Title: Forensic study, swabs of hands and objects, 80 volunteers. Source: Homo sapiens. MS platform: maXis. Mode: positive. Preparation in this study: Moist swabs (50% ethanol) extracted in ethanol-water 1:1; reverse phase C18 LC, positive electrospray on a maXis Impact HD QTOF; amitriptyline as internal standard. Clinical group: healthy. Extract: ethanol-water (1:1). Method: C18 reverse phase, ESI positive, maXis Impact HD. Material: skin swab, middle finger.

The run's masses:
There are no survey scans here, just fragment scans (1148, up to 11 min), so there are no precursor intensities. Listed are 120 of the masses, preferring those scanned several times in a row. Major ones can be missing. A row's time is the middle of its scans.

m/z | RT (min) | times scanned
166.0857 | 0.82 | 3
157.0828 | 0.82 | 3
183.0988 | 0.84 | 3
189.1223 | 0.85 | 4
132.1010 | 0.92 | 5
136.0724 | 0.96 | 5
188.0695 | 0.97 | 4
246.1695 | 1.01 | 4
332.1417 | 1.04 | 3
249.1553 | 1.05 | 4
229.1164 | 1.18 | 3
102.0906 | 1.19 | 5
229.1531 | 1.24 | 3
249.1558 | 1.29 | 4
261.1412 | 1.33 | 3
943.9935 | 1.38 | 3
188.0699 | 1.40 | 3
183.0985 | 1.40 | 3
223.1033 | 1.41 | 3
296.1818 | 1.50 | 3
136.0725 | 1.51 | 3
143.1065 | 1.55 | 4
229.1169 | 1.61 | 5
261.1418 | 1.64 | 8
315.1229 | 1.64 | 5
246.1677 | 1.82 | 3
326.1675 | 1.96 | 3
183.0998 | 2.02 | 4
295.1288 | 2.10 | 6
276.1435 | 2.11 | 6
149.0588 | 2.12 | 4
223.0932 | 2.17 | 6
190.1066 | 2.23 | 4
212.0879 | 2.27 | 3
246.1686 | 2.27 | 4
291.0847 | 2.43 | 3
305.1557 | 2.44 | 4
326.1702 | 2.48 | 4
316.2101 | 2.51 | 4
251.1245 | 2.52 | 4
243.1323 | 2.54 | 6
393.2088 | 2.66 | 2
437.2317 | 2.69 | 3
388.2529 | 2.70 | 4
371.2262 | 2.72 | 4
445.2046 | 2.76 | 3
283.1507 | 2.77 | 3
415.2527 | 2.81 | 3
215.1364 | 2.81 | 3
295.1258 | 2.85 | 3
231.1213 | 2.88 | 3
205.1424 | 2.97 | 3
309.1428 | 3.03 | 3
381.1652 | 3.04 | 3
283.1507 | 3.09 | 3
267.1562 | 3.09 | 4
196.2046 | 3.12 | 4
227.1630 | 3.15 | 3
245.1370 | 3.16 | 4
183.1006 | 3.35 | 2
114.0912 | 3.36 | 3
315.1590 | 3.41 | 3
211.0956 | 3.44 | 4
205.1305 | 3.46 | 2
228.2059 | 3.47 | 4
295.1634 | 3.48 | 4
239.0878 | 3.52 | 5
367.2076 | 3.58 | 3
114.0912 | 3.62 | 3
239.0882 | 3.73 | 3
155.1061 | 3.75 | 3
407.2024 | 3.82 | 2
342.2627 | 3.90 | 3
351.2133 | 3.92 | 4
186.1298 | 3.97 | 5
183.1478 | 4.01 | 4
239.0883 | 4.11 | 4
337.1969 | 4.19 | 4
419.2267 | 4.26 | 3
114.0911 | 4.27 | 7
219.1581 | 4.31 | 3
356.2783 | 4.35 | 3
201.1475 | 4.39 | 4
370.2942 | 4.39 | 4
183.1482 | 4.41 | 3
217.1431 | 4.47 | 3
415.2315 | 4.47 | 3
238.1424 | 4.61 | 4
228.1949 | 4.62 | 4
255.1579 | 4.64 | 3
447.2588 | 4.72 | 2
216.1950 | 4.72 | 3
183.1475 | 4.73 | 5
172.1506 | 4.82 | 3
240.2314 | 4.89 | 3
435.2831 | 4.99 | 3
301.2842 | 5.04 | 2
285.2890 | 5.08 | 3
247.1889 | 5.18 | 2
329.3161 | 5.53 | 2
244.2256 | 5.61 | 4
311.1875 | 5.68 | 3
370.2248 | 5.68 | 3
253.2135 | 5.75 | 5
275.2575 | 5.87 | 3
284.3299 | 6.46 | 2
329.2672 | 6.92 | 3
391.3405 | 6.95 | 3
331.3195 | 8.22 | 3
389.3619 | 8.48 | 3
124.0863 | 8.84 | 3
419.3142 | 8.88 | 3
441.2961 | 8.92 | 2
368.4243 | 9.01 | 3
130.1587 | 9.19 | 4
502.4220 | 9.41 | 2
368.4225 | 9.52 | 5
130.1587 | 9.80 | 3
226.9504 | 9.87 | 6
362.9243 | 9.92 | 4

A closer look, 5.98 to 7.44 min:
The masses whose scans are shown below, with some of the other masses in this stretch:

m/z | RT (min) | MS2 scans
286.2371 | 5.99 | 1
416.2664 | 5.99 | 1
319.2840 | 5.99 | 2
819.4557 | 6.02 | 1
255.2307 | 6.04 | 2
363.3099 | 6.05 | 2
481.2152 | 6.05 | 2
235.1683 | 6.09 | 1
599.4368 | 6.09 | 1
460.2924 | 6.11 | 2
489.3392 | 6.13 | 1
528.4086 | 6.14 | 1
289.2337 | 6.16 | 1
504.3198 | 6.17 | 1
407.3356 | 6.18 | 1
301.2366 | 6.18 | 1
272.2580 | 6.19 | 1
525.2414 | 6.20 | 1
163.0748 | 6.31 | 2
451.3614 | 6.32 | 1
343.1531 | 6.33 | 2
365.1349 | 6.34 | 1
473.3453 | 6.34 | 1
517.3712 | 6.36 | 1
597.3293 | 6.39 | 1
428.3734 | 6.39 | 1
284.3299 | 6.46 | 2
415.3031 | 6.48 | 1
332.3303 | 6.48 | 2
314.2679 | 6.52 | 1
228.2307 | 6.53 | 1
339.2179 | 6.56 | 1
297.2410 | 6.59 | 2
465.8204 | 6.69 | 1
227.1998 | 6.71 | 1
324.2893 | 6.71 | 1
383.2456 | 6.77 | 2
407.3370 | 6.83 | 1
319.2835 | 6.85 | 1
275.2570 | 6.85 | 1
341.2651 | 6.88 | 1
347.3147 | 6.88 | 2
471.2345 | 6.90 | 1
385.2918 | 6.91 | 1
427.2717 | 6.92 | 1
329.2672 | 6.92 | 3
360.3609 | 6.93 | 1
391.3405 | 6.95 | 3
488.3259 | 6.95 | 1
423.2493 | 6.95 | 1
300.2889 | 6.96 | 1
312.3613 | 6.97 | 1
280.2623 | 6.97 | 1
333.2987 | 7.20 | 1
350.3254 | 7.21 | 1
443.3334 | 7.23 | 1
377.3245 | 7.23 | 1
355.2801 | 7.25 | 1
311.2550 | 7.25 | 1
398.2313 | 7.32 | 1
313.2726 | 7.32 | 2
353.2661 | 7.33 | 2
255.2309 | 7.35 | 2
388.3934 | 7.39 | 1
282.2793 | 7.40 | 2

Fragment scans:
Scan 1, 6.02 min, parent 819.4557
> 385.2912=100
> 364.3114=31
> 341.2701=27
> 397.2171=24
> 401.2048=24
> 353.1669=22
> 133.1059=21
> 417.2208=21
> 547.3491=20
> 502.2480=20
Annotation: Best ion formula, uncertain: C36H76NaO14S2+. Another ion of the same compound would help confirm this.

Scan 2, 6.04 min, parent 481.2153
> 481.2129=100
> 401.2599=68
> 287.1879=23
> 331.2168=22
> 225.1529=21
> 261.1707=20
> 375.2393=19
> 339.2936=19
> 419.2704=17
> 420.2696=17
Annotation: Losses from the precursor: SO3 to 401.2599.

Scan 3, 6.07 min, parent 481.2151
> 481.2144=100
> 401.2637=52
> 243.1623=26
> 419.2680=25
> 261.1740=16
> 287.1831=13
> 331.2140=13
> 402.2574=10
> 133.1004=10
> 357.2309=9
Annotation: Low-mass fragments fit 133.1004 C10H13+.

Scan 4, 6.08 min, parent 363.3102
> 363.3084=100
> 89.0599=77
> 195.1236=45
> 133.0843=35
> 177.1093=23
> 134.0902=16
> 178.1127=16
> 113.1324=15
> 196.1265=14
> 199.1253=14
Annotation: [M+H]+ of C20H42O5; a weak lead is 3,6,9,12-Tetraoxatetracosan-1-ol, CCCCCCCCCCCCOCCOCCOCCOCCO or something close to it.

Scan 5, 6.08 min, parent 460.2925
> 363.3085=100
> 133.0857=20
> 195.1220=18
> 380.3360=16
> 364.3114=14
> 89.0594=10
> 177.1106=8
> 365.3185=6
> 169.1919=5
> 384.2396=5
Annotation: [M+NH4]+ of C20H42O8S; a weak lead is CCCCCCCCCCCCOCCOCCOCCOCCOS(=O)(=O)O or something close to it.
Annotated peaks: 89.0594 C4H9O2+; 133.0857 C6H13O3+; 177.1106 C8H17O4+; 195.1220 C8H19O5+; 363.3085 C20H43O5+ (loss of H3NO3S); 384.2396 C17H38NO6S+ (loss of C3H8O2)

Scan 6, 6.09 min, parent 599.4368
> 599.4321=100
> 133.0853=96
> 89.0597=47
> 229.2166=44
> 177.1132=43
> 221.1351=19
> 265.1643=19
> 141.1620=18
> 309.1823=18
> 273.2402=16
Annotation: Ion C30H63O11+, likely [M+H]+ of C30H62O11; structure open.
Annotated peaks: 89.0597 C4H9O2+; 133.0853 C6H13O3+; 229.2166 C14H29O2+; 265.1643 C12H25O6+; 273.2402 C16H33O3+; 309.1823 C21H25O2+; 599.4321 C30H63O11+ (precursor)
Chance of each structure for C30H62O11 [M+H]+: CCCCCCCCCCOCCOCCOCCOCCOCCOCCOCCOCCOCCOCCO, p=0.43; something else, p=0.57

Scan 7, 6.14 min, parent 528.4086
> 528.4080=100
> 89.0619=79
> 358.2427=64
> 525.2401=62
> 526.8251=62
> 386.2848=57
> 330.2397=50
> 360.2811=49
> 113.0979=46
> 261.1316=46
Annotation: Best ion formula, uncertain: C26H58NO9+. This spectrum alone may not be enough to confirm it. Much of the strong signal is not assigned to this ion.

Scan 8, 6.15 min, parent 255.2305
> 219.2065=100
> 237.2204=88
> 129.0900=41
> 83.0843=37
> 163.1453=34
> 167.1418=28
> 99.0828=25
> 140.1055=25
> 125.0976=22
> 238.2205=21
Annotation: The ion is C16H31O2+. Much of the strong signal is not assigned to this ion.

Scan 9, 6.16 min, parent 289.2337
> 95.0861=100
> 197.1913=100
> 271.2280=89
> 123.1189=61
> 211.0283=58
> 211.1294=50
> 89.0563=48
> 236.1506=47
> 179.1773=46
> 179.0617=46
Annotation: No confident match or formula.

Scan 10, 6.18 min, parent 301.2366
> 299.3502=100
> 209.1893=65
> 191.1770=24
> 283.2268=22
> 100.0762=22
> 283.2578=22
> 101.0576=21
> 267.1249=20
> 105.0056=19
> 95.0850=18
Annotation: Best ion formula, uncertain: C17H33O4+. Much of the strong signal is not assigned to this ion.

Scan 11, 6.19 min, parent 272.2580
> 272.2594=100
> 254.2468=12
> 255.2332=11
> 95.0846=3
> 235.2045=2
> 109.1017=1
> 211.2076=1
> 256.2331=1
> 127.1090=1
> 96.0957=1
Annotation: [M+H]+ of C16H33NO2; a weak lead is Myristoyl Ethanolamide, CCCCCCCCCCCCCC(=O)NCCO or something close to it.

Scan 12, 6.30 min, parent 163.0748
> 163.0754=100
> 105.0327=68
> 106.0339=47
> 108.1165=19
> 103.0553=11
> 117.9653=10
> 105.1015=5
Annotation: The ion is C10H11O2+. A better scan would help confirm this.

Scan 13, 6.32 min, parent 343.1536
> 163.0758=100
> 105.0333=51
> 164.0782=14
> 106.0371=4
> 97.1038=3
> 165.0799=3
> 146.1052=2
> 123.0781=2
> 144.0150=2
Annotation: [M+H]+ of C20H22O5; a weak lead is Di(propylene glycol) dibenzoate, CC(COCC(C)OC(=O)c1ccccc1)OC(=O)c1ccccc1 or something close to it. A better scan would help confirm this.
Annotated peaks: 105.0333 C7H5O+; 163.0758 C10H11O2+
Chance of each structure for C20H22O5 [M+H]+: Di(propylene glycol) dibenzoate, CC(COCC(C)OC(=O)c1ccccc1)OC(=O)c1ccccc1, p=0.49; 2-(2-benzoyloxypropoxy)propyl benzoate, CC(COC(=O)c1ccccc1)OCC(C)OC(=O)c1ccccc1, p=0.07; 3-(3-benzoyloxypropoxy)propyl benzoate, O=C(OCCCOCCCOC(=O)c1ccccc1)c1ccccc1, p=0.06; something else, p=0.38

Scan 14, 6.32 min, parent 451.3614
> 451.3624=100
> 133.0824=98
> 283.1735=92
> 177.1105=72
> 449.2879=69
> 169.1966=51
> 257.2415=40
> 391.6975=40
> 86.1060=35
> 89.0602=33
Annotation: Best ion formula, uncertain: C24H51O7+. Much of the strong signal is not assigned to this ion.

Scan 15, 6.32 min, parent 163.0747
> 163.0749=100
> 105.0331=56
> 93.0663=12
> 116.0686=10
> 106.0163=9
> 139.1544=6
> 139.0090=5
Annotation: Ion C10H11O2+, likely [M+H]+ of C10H10O2; structure open.
Annotated peaks: 105.0331 C7H5O+ (loss of C3H6O); 163.0749 C10H11O2+ (precursor)
Chance of each structure for C10H10O2 [M+H]+: Benzoylacetone, CC(=O)CC(=O)c1ccccc1, p=0.27; 5-methylidene-4-oxatricyclo[5.2.1.02,6]dec-8-en-3-one, C=C1OC(=O)C2C3C=CC(C3)C12, p=0.15; 1-(7-methoxycyclohepta-1,3,4,6-tetraen-1-yl)ethanone, COC1=CC=C=CC=C1C(C)=O, p=0.13; Allyl benzoate, C=CCOC(=O)c1ccccc1, p=0.11; something else, p=0.34

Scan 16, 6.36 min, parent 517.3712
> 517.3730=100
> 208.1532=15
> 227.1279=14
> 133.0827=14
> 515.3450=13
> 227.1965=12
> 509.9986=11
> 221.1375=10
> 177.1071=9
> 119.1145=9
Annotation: Best ion formula, uncertain: C26H54NaO8+. Another ion of the same compound would help confirm this.

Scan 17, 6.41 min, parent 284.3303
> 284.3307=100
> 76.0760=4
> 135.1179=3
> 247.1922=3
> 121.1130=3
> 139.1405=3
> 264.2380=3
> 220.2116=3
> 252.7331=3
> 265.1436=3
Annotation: Best ion formula, uncertain: C19H42N+.

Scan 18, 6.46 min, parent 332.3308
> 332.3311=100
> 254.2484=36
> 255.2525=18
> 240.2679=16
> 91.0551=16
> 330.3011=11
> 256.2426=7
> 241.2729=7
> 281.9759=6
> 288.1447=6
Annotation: Best ion formula, uncertain: C23H42N+.

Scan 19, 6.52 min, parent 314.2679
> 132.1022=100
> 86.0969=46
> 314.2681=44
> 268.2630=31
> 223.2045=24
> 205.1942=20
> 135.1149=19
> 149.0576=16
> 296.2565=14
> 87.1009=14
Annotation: Ion C18H36NO3+, likely [M+H]+ of C18H35NO3; structure open.
Annotated peaks: 86.0969 C5H12N+; 132.1022 C6H14NO2+; 205.1942 C15H25+; 223.2045 C15H27O+ (loss of C3H9NO2); 268.2630 C17H34NO+ (loss of CH2O2); 296.2565 C18H34NO2+ (loss of H2O); 314.2681 C18H36NO3+ (precursor)

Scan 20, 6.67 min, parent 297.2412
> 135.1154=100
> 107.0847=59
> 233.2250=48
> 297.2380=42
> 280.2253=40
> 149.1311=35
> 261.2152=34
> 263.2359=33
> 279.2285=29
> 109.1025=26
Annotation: Comes out with scan 19, and the two masses fit one molecule, C18H35NO3, as [M+H]+ there and [M+H-NH3]+ here. So this ion is probably C18H33O3+.

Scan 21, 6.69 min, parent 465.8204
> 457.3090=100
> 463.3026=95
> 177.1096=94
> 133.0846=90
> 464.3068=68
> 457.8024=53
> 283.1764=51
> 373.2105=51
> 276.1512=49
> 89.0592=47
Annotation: Low-mass fragments fit 89.0592 C4H9O2+.

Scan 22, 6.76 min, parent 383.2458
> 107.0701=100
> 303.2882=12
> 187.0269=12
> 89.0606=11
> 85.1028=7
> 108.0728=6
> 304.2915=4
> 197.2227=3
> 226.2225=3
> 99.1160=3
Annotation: Losses from the precursor: SO3 to 303.2882. Low-mass fragments fit 107.0701 C4H11O3+.

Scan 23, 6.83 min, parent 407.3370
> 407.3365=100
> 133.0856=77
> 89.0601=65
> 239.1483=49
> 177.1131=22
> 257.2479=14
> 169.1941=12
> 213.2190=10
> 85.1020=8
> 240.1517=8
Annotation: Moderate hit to Laureth-5, CCCCCCCCCCCCOCCOCCOCCOCCOCCO; C22H46O6 as [M+H]+. The formula is firmer than the structure. Branching and double-bond position are not determined by this spectrum.
Annotated peaks: 85.1020 C6H13+; 169.1941 C12H25+; 239.1483 C10H23O6+; 407.3365 C22H47O6+ (precursor)

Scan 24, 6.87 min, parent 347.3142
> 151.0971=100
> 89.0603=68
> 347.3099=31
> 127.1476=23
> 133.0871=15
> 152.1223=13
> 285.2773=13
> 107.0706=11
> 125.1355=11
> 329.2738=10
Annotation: Ion C20H43O4+, likely [M+H]+ of C20H42O4; structure open.
Annotated peaks: 107.0706 C4H11O3+; 127.1476 C9H19+; 151.0971 C6H15O4+; 285.2773 C18H37O2+ (loss of C2H6O2)
Chance of each structure for C20H42O4 [M+H]+: 2-[2-(2-tetradecoxyethoxy)ethoxy]ethanol, CCCCCCCCCCCCCCOCCOCCOCCO, p=0.38; 1-[2-[2-(2-hexoxyethoxy)ethoxy]ethoxy]octane, CCCCCCCCOCCOCCOCCOCCCCCC, p=0.04; 2-[2-(2-tetradecan-2-yloxyethoxy)ethoxy]ethanol, CCCCCCCCCCCCC(C)OCCOCCOCCO, p=0.03; 2-[2-(2-tetradecan-5-yloxyethoxy)ethoxy]ethanol, CCCCCCCCCC(CCCC)OCCOCCOCCO, p=0.03; something else, p=0.52

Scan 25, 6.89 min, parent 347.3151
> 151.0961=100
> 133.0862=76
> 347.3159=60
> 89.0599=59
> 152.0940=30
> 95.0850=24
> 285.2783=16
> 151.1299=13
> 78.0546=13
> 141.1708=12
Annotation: Ion C20H43O4+, likely [M+H]+ of C20H42O4; structure open.
Annotated peaks: 95.0850 C7H11+; 151.0961 C6H15O4+; 285.2783 C18H37O2+ (loss of C2H6O2); 347.3159 C20H43O4+ (precursor)
Chance of each structure for C20H42O4 [M+H]+: 2-[2-(2-tetradecoxyethoxy)ethoxy]ethanol, CCCCCCCCCCCCCCOCCOCCOCCO, p=0.38; 1-[2-[2-(2-hexoxyethoxy)ethoxy]ethoxy]octane, CCCCCCCCOCCOCCOCCOCCCCCC, p=0.04; 2-[2-(2-tetradecan-2-yloxyethoxy)ethoxy]ethanol, CCCCCCCCCCCCC(C)OCCOCCOCCO, p=0.04; something else, p=0.54

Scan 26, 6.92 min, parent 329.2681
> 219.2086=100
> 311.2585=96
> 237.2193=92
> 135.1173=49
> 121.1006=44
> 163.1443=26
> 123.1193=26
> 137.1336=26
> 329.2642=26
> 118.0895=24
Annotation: Likely the lipid MG 16:1 (C19H36O4, [M+H]+).
Annotated peaks: 121.1006 C9H13+; 135.1173 C10H15+; 219.2086 C16H27+; 237.2193 C16H29O+ (loss of C3H8O3); 311.2585 C19H35O3+ (loss of H2O); 329.2642 C19H37O4+ (precursor)

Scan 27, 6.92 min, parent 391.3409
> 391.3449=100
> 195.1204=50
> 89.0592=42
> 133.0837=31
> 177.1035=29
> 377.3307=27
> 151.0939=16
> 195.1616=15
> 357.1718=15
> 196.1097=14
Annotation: Low-mass fragments fit 89.0592 C4H9O2+.

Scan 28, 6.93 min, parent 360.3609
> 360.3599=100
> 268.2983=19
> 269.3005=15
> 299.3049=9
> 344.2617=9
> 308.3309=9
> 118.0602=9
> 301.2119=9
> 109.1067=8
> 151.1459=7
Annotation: [M]+ of C25H46N; a weak lead is Cetalkonium, CCCCCCCCCCCCCCCC[N+](C)(C)Cc1ccccc1 or something close to it.

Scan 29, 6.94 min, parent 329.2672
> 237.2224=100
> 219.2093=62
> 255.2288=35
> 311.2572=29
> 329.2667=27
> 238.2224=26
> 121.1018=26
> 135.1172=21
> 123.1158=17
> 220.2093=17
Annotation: The ion is C19H37O4+.

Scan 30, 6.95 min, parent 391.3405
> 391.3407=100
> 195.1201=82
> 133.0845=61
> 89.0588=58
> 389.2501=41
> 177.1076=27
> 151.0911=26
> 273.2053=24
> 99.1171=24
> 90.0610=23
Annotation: Best ion formula, uncertain: C22H47O5+. Much of the strong signal is not assigned to this ion.

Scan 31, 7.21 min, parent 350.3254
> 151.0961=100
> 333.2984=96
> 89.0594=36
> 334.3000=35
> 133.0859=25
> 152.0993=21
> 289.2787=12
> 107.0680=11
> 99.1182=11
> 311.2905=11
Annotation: Best ion formula, uncertain: C19H44NO4+. Another ion of the same compound would help confirm this.
Annotated peaks: 151.0961 C6H15O4+; 333.2984 C19H41O4+ (loss of NH3)

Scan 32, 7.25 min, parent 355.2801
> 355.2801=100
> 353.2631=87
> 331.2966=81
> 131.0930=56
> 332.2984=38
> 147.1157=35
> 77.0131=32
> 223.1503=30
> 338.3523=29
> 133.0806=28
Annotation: Best ion formula, uncertain: C19H40NaO4+. Another ion of the same compound would help confirm this. Much of the strong signal is not assigned to this ion.

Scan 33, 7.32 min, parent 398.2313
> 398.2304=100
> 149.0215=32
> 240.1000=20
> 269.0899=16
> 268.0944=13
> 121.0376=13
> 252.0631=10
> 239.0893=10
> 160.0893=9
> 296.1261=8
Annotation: The ion is C24H32NO4+.

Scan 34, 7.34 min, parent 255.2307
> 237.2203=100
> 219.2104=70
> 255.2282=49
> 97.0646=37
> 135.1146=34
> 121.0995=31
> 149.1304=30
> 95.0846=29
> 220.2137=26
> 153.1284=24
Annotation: The ion is C16H31O2+.
Annotated peaks: 95.0846 C7H11+; 97.0646 C6H9O+; 219.2104 C16H27+ (loss of 2 H2O); 237.2203 C16H29O+ (loss of H2O); 255.2282 C16H31O2+ (precursor)

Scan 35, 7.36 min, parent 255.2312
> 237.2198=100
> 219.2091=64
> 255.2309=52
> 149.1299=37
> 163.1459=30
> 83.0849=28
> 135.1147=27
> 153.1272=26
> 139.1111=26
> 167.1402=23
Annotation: The ion is C16H31O2+.
Annotated peaks: 83.0849 C6H11+; 139.1111 C9H15O+; 153.1272 C10H17O+; 219.2091 C16H27+ (loss of 2 H2O); 237.2198 C16H29O+ (loss of H2O); 255.2309 C16H31O2+ (precursor)

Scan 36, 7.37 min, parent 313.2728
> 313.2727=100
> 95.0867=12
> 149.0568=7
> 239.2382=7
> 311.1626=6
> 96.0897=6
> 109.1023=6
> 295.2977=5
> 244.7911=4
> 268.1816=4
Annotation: Best ion formula, uncertain: C19H37O3+. This spectrum alone may not be enough to confirm it.

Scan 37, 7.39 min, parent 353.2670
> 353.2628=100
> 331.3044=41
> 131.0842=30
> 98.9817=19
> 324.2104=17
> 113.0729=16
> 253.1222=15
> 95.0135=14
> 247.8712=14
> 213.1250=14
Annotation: Best ion formula, uncertain: C19H38NaO4+. Another ion of the same compound would help confirm this. Much of the strong signal is not assigned to this ion.

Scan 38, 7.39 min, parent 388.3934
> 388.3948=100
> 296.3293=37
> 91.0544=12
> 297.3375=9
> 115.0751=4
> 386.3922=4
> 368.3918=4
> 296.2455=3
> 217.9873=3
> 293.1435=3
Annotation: [M]+ of C27H50N; a weak lead is N-Benzyldimethylstearyl ammonium, CCCCCCCCCCCCCCCCCC[N+](C)(C)Cc1ccccc1 or something close to it.
Annotated peaks: 91.0544 C7H7+; 296.3293 C20H42N+ (loss of C7H8); 388.3948 C27H50N+ (precursor)

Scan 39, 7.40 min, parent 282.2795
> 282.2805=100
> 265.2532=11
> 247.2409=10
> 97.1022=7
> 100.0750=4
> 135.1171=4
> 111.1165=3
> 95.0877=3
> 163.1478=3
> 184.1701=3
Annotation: Ion C18H36NO+, likely [M+H]+ of C18H35NO; structure open.
Annotated peaks: 100.0750 C5H10NO+; 111.1165 C8H15+; 135.1171 C10H15+; 184.1701 C11H22NO+ (loss of C7H14); 247.2409 C18H31+ (loss of H2O + NH3); 265.2532 C18H33O+ (loss of NH3); 282.2805 C18H36NO+ (precursor)

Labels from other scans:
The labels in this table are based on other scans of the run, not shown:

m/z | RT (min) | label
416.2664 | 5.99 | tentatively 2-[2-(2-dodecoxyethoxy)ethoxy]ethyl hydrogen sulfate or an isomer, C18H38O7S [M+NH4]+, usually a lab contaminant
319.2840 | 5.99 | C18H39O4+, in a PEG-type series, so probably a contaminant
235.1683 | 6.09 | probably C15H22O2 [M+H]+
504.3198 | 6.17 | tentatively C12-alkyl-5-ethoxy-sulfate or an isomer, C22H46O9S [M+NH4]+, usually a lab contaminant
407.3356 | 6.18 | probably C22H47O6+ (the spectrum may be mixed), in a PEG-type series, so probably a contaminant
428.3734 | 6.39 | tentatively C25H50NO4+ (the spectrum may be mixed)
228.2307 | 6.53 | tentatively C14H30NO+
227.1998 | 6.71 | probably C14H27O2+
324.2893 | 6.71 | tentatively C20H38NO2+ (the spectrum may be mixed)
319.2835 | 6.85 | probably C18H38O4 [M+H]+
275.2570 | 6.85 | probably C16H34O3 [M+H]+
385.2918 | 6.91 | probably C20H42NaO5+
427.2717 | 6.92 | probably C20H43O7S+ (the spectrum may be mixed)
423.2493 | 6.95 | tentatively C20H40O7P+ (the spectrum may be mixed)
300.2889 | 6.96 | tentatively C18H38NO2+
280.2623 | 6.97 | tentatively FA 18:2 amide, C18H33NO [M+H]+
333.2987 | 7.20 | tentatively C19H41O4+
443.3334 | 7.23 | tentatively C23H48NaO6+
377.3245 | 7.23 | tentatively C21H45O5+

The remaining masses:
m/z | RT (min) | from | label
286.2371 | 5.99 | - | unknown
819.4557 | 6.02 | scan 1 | tentatively C36H76NaO14S2+
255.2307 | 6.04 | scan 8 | probably C16H31O2+ (the spectrum may be mixed)
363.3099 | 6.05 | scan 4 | tentatively 3,6,9,12-Tetraoxatetracosan-1-ol or an isomer, C20H42O5 [M+H]+, usually a lab contaminant
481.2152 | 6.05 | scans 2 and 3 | unknown
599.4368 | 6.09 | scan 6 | probably C30H62O11 [M+H]+
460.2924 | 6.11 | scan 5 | tentatively CCCCCCCCCCCCOCCOCCOCCOCCOS(=O)(=O)O or an isomer, C20H42O8S [M+NH4]+, usually a lab contaminant
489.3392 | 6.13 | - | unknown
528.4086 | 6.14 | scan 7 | tentatively C26H58NO9+ (the spectrum may be mixed)
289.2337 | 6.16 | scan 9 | unknown
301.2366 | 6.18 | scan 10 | tentatively C17H33O4+ (the spectrum may be mixed)
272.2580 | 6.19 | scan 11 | tentatively Myristoyl Ethanolamide or an isomer, C16H33NO2 [M+H]+
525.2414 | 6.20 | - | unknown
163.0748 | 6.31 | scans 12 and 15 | probably C10H10O2 [M+H]+
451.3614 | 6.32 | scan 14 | tentatively C24H51O7+ (the spectrum may be mixed), in a PEG-type series, so probably a contaminant
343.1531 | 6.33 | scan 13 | tentatively Di(propylene glycol) dibenzoate or an isomer, C20H22O5 [M+H]+, usually a lab contaminant
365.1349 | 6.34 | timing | probably [M+Na]+ of the molecule that gives 343.1531 (tentatively Di(propylene glycol) dibenzoate or an isomer), usually a lab contaminant
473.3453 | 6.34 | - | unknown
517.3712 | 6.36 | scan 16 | tentatively C26H54NaO8+
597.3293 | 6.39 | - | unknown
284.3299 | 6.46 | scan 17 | tentatively C19H42N+
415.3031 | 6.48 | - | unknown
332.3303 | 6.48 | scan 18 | tentatively C23H42N+
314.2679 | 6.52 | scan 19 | probably C18H35NO3 [M+H]+
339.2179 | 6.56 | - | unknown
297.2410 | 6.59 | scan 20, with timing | probably [M+H-NH3]+ of the molecule that gives 314.2679 (C18H35NO3)
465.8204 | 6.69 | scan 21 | unknown
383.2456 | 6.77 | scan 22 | unknown
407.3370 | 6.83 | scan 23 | tentatively Laureth-5 or an isomer, C22H46O6 [M+H]+, usually a lab contaminant
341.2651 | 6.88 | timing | probably [M+Na]+ of the molecule that gives 319.2835 (C18H38O4)
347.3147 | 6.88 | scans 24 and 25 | probably C20H42O4 [M+H]+
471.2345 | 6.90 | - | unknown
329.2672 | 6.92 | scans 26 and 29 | likely MG 16:1, C19H36O4 [M+H]+
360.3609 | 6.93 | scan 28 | tentatively Cetalkonium or an isomer, C25H46N [M]+, usually a lab contaminant
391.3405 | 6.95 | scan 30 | tentatively C22H47O5+ (the spectrum may be mixed)
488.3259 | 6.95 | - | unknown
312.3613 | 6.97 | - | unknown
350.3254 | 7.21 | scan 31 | tentatively C19H44NO4+
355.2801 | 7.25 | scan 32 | tentatively C19H40NaO4+ (the spectrum may be mixed)
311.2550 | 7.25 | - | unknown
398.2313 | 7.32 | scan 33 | probably C24H32NO4+
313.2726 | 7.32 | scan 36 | tentatively C19H37O3+
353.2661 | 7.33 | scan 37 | tentatively C19H38NaO4+ (the spectrum may be mixed)
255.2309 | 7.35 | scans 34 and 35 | C16H31O2+
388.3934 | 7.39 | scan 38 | tentatively N-Benzyldimethylstearyl ammonium or an isomer, C27H50N [M]+, usually a lab contaminant
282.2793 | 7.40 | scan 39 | probably C18H35NO [M+H]+

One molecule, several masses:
- At 6.33 min, 2 masses probably come from one molecule, tentatively Di(propylene glycol) dibenzoate or an isomer (C20H22O5), usually a lab contaminant: 343.1531 [M+H]+ and 365.1349 [M+Na]+.
- At 6.52 min, 2 masses probably come from one molecule, C18H35NO3: 314.2679 [M+H]+ and 297.2410 [M+H-NH3]+.
- At 6.85 min, 2 masses probably come from one molecule, C18H38O4: 319.2835 [M+H]+ and 341.2651 [M+Na]+.